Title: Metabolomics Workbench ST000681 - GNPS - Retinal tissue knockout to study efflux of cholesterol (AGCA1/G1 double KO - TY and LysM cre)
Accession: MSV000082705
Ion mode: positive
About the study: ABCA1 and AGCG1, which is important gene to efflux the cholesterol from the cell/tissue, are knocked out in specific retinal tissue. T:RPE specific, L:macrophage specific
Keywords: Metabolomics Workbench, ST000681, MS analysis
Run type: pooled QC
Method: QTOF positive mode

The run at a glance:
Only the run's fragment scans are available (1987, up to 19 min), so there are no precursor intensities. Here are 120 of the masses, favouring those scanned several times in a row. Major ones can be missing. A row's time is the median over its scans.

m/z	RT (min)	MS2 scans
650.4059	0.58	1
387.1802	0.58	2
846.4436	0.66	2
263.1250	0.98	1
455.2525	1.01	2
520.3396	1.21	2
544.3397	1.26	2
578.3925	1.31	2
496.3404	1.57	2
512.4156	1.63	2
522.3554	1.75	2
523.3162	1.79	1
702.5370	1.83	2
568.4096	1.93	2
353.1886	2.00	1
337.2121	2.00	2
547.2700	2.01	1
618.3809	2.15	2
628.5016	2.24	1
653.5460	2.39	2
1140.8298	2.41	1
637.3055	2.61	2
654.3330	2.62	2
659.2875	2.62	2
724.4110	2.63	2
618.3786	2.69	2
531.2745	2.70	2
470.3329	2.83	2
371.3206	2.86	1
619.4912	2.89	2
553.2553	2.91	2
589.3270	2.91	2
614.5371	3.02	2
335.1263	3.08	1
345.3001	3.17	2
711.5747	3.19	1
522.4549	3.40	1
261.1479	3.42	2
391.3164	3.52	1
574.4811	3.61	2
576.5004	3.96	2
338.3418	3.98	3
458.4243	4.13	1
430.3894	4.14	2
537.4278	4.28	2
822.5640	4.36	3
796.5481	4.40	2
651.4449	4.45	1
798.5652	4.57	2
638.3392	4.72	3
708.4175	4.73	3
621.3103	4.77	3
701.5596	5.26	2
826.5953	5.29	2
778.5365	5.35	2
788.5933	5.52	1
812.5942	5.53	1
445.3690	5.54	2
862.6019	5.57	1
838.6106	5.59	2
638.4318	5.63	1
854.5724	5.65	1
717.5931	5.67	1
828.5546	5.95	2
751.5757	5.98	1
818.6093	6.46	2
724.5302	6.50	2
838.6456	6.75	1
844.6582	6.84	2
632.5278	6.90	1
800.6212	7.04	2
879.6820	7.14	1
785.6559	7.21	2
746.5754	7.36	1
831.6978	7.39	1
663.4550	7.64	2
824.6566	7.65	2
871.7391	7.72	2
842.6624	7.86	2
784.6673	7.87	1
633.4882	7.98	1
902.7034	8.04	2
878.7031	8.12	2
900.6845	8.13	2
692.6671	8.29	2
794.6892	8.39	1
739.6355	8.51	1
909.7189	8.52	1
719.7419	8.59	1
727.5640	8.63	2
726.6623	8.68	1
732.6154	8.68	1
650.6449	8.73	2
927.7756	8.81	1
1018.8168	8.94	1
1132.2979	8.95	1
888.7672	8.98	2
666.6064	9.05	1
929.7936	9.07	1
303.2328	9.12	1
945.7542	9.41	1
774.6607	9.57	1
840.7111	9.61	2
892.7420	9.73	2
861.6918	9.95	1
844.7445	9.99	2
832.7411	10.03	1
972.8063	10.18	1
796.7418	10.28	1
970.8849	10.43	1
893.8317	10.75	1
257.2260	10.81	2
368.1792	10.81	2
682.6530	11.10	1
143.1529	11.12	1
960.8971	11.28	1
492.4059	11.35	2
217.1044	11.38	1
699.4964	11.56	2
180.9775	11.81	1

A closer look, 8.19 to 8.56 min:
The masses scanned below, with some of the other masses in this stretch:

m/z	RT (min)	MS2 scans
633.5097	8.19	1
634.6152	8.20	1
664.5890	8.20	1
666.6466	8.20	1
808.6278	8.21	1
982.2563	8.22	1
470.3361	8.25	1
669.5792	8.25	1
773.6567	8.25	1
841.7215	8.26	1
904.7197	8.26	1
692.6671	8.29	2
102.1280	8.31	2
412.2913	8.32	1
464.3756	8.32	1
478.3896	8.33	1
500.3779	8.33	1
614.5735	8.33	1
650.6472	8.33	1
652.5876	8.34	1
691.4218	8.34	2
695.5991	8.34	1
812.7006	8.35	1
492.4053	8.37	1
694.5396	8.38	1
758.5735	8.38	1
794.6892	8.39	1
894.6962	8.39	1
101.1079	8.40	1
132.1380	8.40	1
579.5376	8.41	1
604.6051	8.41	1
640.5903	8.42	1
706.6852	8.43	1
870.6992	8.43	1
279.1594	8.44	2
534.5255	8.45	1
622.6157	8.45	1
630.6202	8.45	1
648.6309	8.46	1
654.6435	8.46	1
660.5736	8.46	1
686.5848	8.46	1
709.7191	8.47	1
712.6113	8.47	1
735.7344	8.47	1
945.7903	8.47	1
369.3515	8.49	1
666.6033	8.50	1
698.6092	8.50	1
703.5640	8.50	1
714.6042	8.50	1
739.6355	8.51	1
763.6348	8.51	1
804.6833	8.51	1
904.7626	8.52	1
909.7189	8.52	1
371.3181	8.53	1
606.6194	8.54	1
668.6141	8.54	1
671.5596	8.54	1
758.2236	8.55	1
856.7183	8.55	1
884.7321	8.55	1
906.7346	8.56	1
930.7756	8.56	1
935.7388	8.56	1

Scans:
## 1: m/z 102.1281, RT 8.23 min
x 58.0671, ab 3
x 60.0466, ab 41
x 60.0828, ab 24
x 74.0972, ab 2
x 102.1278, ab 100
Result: Tentative composition C6H16N+.

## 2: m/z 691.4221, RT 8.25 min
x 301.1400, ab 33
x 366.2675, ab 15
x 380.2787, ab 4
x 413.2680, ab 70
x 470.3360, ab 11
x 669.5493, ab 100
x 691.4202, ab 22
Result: Tentative composition C40H60NaO8+. This scan alone may not settle the call.
Annotated peaks: 301.1400 = C16H22NaO4+; 691.4202 = C40H60NaO8+ (precursor)

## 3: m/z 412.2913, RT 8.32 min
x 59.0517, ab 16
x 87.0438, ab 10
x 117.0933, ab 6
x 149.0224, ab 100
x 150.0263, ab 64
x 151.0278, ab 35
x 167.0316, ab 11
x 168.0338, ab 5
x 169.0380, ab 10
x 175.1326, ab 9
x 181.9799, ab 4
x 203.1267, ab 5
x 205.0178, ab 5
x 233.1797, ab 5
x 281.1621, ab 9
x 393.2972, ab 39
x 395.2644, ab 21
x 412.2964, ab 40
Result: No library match. Formula: undetermined. Precursor loses NH3 to 395.2644. Small ions: 87.0438 C4H7O2+.

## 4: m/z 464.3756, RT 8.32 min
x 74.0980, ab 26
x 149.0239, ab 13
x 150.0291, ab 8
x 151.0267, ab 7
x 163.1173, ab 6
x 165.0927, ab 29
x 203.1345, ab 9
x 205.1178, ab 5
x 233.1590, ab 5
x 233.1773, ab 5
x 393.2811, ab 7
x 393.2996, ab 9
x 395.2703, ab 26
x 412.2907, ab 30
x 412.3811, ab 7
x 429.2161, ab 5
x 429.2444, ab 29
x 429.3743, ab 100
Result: Tentative composition C28H50NO4+. This scan alone may not settle the call. Some main peaks are unassigned, so the spectrum may be mixed.

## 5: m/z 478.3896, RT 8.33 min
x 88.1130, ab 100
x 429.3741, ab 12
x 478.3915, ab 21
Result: Tentative composition C29H52NO4+. This scan alone may not settle the call.
Annotated peaks: 88.1130 = C5H14N+; 478.3915 = C29H52NO4+ (precursor)

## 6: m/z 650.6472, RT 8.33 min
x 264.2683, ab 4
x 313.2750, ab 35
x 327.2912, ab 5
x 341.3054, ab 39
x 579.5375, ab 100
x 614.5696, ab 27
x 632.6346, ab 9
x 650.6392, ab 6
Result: Tentative composition C42H84NO3+. Some main peaks are unassigned, so the spectrum may be mixed.

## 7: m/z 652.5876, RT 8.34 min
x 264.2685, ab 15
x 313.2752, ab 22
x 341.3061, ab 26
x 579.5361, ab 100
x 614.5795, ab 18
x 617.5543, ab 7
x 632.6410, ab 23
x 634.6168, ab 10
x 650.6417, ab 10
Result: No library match. Tentative formulas, best first: C40H78NO5+ 0.41.

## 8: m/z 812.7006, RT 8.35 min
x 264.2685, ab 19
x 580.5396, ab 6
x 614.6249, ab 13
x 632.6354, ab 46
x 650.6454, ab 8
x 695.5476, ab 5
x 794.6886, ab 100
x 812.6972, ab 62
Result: C48H94NO8+; most likely C48H93NO8 as [M+H]+. No structure assigned. Likely class: Sphingolipids.
Annotated peaks: 264.2685 = C18H34N+; 614.6249 = C42H80NO+ (C6H14O7 lost); 632.6354 = C42H82NO2+ (C6H12O6 lost); 650.6454 = C42H84NO3+ (C6H10O5 lost); 794.6886 = C48H92NO7+ (H2O lost); 812.6972 = C48H94NO8+ (precursor)

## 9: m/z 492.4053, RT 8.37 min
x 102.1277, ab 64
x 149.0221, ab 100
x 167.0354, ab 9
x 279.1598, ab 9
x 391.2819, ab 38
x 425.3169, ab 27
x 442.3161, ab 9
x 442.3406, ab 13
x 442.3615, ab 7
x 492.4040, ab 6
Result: Tentative composition C30H54NO4+. This scan alone may not settle the call.
Annotated peaks: 102.1277 = C6H16N+; 149.0221 = C8H5O3+; 279.1598 = C16H23O4+; 391.2819 = C24H39O4+ (C6H15N lost); 492.4040 = C30H54NO4+ (precursor)
Candidates for C30H53NO4 [M+H]+, with the chance of each: CCCCCCNC(=O)CCC(C)C1CCC2C3C(O)CC4CC(O)CCC4(C)C3CC(O)C12C (0.11); CCCCCCNC(=O)CCC(C)C1CCC2C3C(O)C(O)C4CC(O)CCC4(C)C3CCC12C (in silico) (0.03); not listed (0.86)

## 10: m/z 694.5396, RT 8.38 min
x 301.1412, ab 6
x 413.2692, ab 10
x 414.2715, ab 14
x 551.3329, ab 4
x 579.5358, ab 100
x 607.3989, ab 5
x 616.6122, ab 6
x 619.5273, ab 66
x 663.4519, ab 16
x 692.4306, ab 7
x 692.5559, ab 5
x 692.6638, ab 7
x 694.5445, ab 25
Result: Ion formula C37H77NO8P+; adduct and structure open.

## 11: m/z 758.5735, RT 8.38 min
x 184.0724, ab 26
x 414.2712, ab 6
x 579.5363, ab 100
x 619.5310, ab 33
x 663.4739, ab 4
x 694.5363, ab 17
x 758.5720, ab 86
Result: Probably PC 34:2, C42H80NO8P, as [M+H]+.
Annotated peaks: 184.0724 = C5H15NO4P+; 619.5310 = C39H71O5+ (C3H10NO3P lost); 663.4739 = C39H68O6P+; 694.5363 = C37H77NO8P+ (C5H4 lost); 758.5720 = C42H81NO8P+ (precursor)

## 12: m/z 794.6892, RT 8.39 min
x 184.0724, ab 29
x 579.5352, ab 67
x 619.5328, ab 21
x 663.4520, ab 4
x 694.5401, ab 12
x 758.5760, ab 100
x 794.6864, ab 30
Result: Ion formula C48H92NO7+; adduct and structure open. This ion alone may not settle the call.
Annotated peaks: 579.5352 = C37H71O4+; 619.5328 = C39H71O5+ (C9H21NO2 lost); 794.6864 = C48H92NO7+ (precursor)

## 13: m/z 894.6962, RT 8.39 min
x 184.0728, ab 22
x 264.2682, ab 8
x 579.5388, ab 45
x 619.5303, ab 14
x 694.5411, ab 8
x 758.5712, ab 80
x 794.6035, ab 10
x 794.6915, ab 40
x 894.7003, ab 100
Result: A weak lead: PC 44:3;O, C52H98NO9P, [M+H-H2O]+.
Annotated peaks: 184.0728 = C5H15NO4P+; 264.2682 = C18H34N+; 619.5303 = C39H71O5+; 694.5411 = C37H77NO8P+; 758.5712 = C42H81NO8P+ (C10H16 lost); 794.6035 = C46H85NO7P+ (C6H12O lost); 894.7003 = C52H97NO8P+ (precursor)

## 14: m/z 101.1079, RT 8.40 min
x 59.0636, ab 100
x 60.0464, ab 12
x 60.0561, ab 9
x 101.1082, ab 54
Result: C5H13N2+; most likely C5H12N2 as [M+H]+. No structure assigned. Some main peaks are unassigned, so the spectrum may be mixed.

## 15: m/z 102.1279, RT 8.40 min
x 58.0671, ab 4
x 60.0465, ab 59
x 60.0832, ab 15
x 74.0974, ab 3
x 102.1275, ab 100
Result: Tentative composition C6H16N+.

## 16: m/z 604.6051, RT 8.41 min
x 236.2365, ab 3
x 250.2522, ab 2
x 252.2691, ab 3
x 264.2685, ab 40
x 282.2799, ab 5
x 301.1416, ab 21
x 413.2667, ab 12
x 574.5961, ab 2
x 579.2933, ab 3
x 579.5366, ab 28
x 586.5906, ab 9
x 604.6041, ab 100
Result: Tentative composition C40H78NO2+.

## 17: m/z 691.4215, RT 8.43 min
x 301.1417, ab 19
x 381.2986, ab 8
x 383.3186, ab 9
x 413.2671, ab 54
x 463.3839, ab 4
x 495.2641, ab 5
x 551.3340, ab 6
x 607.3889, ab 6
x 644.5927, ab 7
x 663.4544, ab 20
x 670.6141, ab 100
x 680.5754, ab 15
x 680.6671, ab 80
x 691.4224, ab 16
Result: Tentative composition C40H60NaO8+. This scan alone may not settle the call. Some main peaks are unassigned, so the spectrum may be mixed.

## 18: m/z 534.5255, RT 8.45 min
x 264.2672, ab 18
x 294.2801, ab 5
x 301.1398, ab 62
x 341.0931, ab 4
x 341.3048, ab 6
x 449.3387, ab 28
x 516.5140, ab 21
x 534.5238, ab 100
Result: Ion formula C35H68NO2+; adduct and structure open. This scan alone may not settle the call.

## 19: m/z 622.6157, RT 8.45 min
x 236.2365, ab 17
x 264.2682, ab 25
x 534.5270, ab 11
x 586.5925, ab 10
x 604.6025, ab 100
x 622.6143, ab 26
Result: C40H80NO3+; most likely C40H79NO3 as [M+H]+. No structure assigned. Likely class: Sphingolipids.
Annotated peaks: 236.2365 = C16H30N+; 264.2682 = C18H34N+; 534.5270 = C35H68NO2+ (C5H12O lost); 586.5925 = C40H76NO+ (2 H2O lost); 604.6025 = C40H78NO2+ (H2O lost); 622.6143 = C40H80NO3+ (precursor)

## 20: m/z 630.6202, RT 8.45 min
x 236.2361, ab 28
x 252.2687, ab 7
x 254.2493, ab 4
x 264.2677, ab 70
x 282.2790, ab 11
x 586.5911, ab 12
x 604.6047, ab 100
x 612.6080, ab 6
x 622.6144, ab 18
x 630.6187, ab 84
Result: Ion formula C42H80NO2+; adduct and structure open. Likely class: Sphingolipids.
Annotated peaks: 236.2361 = C16H30N+; 252.2687 = C17H34N+; 254.2493 = C16H32NO+; 264.2677 = C18H34N+; 282.2790 = C18H36NO+; 586.5911 = C40H76NO+ (C2H4O lost); 604.6047 = C40H78NO2+ (C2H2 lost); 612.6080 = C42H78NO+ (H2O lost)

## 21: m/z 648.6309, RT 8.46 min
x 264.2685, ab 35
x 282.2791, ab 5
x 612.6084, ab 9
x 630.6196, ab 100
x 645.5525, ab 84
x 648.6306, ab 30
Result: Fragments are those of a ceramide. Mass fits Cer 18:1;O2/24:1, C42H81NO3, as [M+H]+.
Annotated peaks: 264.2685 = C18H34N+; 282.2791 = C18H36NO+; 612.6084 = C42H78NO+ (2 H2O lost); 630.6196 = C42H80NO2+ (H2O lost); 648.6306 = C42H82NO3+ (precursor)

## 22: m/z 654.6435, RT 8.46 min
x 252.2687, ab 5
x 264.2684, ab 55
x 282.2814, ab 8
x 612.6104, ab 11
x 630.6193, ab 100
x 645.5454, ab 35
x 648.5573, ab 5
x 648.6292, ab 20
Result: Tentative composition C41H84NO4+. This scan alone may not settle the call. Some main peaks are unassigned, so the spectrum may be mixed.

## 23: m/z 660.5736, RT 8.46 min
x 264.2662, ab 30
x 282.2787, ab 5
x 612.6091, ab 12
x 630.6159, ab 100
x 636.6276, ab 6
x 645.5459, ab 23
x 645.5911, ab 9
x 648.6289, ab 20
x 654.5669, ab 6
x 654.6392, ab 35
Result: Appears at about the same time as scan 19, and together they fit one molecule, C40H79NO3, as [M+H]+ there and [M+K]+ here. That would make the ion C40H79KNO3+.

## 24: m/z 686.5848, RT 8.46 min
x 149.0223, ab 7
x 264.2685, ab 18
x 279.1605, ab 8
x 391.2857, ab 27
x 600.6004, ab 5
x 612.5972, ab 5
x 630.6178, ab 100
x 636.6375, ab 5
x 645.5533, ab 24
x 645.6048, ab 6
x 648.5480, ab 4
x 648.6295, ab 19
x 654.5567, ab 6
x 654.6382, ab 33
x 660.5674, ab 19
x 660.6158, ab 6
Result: Appears at about the same time as scan 21, and the two masses fit one molecule, C42H81NO3, as [M+H]+ there and [M+K]+ here. A weak lead: Cer 42:2;O2, C42H81NO3, [M+K]+. This ion alone may not settle the call.
Annotated peaks: 264.2685 = C18H34N+; 630.6178 = C42H80NO2+ (HKO lost); 645.5533 = C40H78KO3+ (C2H3N lost); 654.5567 = C41H77KNO2+ (CH4O lost); 660.5674 = C40H79KNO3+ (C2H2 lost)

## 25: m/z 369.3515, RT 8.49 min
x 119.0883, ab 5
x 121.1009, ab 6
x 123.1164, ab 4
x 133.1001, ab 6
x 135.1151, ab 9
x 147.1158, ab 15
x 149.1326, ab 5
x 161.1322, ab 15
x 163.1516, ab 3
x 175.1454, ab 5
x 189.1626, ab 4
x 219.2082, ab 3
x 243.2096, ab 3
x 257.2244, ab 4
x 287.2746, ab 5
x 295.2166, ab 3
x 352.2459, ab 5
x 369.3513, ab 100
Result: Tentative composition C27H45+. Likely class: Steroids and steroid derivatives. Possibly formed in the source.
Annotated peaks: 121.1009 = C9H13+; 123.1164 = C9H15+; 133.1001 = C10H13+; 147.1158 = C11H15+; 149.1326 = C11H17+; 161.1322 = C12H17+; 189.1626 = C14H21+ (C13H24 lost); 243.2096 = C18H27+ (C9H18 lost); 257.2244 = C19H29+ (C8H16 lost); 287.2746 = C21H35+ (C6H10 lost); 369.3513 = C27H45+ (precursor)

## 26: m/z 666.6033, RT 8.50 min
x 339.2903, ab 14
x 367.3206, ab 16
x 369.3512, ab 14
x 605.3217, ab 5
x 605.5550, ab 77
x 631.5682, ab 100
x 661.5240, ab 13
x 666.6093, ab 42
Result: C41H80NO5+; most likely C41H76O5 as [M+NH4]+. No structure assigned. Likely class: Glycerolipids. This scan alone may not settle the call.
Annotated peaks: 339.2903 = C21H39O3+; 367.3206 = C23H43O3+; 631.5682 = C41H75O4+ (H2O + NH3 lost); 666.6093 = C41H80NO5+ (precursor)

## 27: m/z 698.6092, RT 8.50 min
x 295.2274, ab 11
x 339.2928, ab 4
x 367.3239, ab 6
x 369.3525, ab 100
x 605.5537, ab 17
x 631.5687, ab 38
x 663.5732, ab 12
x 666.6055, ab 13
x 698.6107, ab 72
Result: C45H80NO4+; most likely C45H76O4 as [M+NH4]+. No structure assigned. Likely class: Steroids and steroid derivatives.
Annotated peaks: 295.2274 = C18H31O3+; 369.3525 = C27H45+; 631.5687 = C41H75O4+ (C4H5N lost); 663.5732 = C45H75O3+ (H2O + NH3 lost); 698.6107 = C45H80NO4+ (precursor)

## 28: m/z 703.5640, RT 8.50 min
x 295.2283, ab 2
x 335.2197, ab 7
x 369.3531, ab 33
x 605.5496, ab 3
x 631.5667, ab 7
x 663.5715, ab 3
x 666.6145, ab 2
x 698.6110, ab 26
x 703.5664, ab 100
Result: Appears at about the same time as scan 27, and the two masses fit one molecule, C45H76O4, as [M+NH4]+ there and [M+Na]+ here. So this ion is probably C45H76NaO4+.
Annotated peaks: 295.2283 = C18H31O3+; 369.3531 = C27H45+; 703.5664 = C45H76NaO4+ (precursor)

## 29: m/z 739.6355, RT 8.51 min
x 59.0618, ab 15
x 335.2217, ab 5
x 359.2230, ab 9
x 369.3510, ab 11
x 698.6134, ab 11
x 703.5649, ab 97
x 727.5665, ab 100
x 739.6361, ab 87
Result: Ion formula C47H83N2O4+; adduct and structure open. This ion alone may not settle the call. Some main peaks are unassigned, so the spectrum may be mixed.

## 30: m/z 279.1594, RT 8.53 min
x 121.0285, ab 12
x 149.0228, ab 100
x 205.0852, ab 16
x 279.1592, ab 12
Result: C16H23O4+; most likely C16H22O4 as [M+H]+. No structure assigned. Likely class: Benzene and substituted derivatives.
Annotated peaks: 121.0285 = C7H5O2+ (C9H18O2 lost); 149.0228 = C8H5O3+ (C8H18O lost); 205.0852 = C12H13O3+ (C4H10O lost); 279.1592 = C16H23O4+ (precursor)

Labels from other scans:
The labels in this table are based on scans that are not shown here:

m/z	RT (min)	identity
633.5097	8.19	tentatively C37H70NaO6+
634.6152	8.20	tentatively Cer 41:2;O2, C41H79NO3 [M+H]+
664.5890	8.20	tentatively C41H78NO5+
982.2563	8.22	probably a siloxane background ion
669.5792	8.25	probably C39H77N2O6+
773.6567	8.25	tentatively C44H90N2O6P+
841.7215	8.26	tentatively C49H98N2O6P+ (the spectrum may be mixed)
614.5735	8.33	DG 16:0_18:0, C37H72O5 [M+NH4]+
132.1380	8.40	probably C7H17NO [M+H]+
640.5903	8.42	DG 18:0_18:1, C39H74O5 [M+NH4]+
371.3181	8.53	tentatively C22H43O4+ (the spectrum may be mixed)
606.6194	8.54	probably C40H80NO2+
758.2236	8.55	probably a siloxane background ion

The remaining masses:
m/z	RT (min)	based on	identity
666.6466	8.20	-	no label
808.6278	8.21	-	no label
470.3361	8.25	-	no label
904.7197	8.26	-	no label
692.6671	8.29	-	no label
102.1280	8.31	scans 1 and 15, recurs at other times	tentatively C6H16N+ (perhaps background, or a peak's tail)
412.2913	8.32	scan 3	no label
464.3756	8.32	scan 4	tentatively C28H50NO4+ (the spectrum may be mixed)
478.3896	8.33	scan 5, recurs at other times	tentatively C29H52NO4+ (perhaps background, or a peak's tail)
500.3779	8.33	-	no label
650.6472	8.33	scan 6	tentatively C42H84NO3+ (the spectrum may be mixed)
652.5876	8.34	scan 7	no label
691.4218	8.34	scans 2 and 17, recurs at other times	tentatively C40H60NaO8+ (perhaps background, or a peak's tail)
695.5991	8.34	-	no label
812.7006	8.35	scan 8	probably C48H93NO8 [M+H]+
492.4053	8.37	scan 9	tentatively C30H54NO4+
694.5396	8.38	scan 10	probably C37H77NO8P+
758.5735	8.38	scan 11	likely PC 34:2, C42H80NO8P [M+H]+
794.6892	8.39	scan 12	probably C48H92NO7+
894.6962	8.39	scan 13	tentatively PC 44:3;O, C52H98NO9P [M+H-H2O]+
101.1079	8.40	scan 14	probably C5H12N2 [M+H]+ (the spectrum may be mixed)
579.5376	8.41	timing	probably [M+H-H2O]+ of the molecule that gives 614.5735 (DG 16:0_18:0)
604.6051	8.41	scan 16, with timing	probably [M+H-H2O]+ of the molecule that gives 622.6157 (C40H79NO3)
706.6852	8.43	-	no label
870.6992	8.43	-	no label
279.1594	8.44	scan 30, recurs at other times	probably C16H22O4 [M+H]+ (perhaps background, or a peak's tail)
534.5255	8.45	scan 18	probably C35H68NO2+
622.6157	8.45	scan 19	probably C40H79NO3 [M+H]+
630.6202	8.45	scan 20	C42H80NO2+
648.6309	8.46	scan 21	Cer 18:1;O2/24:1, C42H81NO3 [M+H]+
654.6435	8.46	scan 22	tentatively C41H84NO4+ (the spectrum may be mixed)
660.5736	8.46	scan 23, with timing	probably [M+K]+ of the molecule that gives 622.6157 (C40H79NO3)
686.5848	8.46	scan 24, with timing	probably [M+K]+ of the molecule that gives 648.6309 (Cer 18:1;O2/24:1)
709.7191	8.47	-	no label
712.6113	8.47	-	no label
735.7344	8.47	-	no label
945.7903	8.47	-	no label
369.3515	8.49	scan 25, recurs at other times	tentatively C27H45+ (perhaps background, or a peak's tail)
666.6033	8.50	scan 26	probably C41H76O5 [M+NH4]+
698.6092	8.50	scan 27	probably C45H76O4 [M+NH4]+
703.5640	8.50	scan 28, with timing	probably [M+Na]+ of the molecule that gives 698.6092 (C45H76O4)
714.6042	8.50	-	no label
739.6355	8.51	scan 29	probably C47H83N2O4+ (the spectrum may be mixed)
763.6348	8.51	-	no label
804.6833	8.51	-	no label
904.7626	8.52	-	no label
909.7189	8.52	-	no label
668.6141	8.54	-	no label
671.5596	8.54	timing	probably [M+Na]+ of the molecule that gives 666.6033 (C41H76O5)
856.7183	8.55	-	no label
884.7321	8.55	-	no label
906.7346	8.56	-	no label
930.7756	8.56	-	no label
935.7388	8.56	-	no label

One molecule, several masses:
- At 8.33 min, 2 masses probably come from one molecule, DG 16:0_18:0 (C37H72O5): 614.5735 [M+NH4]+ and 579.5376 [M+H-H2O]+.
- At 8.45 min, 3 masses probably come from one molecule, C40H79NO3: 622.6157 [M+H]+, 660.5736 [M+K]+ and 604.6051 [M+H-H2O]+.
- At 8.46 min, 2 masses probably come from one molecule, Cer 18:1;O2/24:1 (C42H81NO3): 648.6309 [M+H]+ and 686.5848 [M+K]+.
- At 8.50 min, 2 masses probably come from one molecule, C41H76O5: 666.6033 [M+NH4]+ and 671.5596 [M+Na]+.
- At 8.50 min, 2 masses probably come from one molecule, C45H76O4: 698.6092 [M+NH4]+ and 703.5640 [M+Na]+.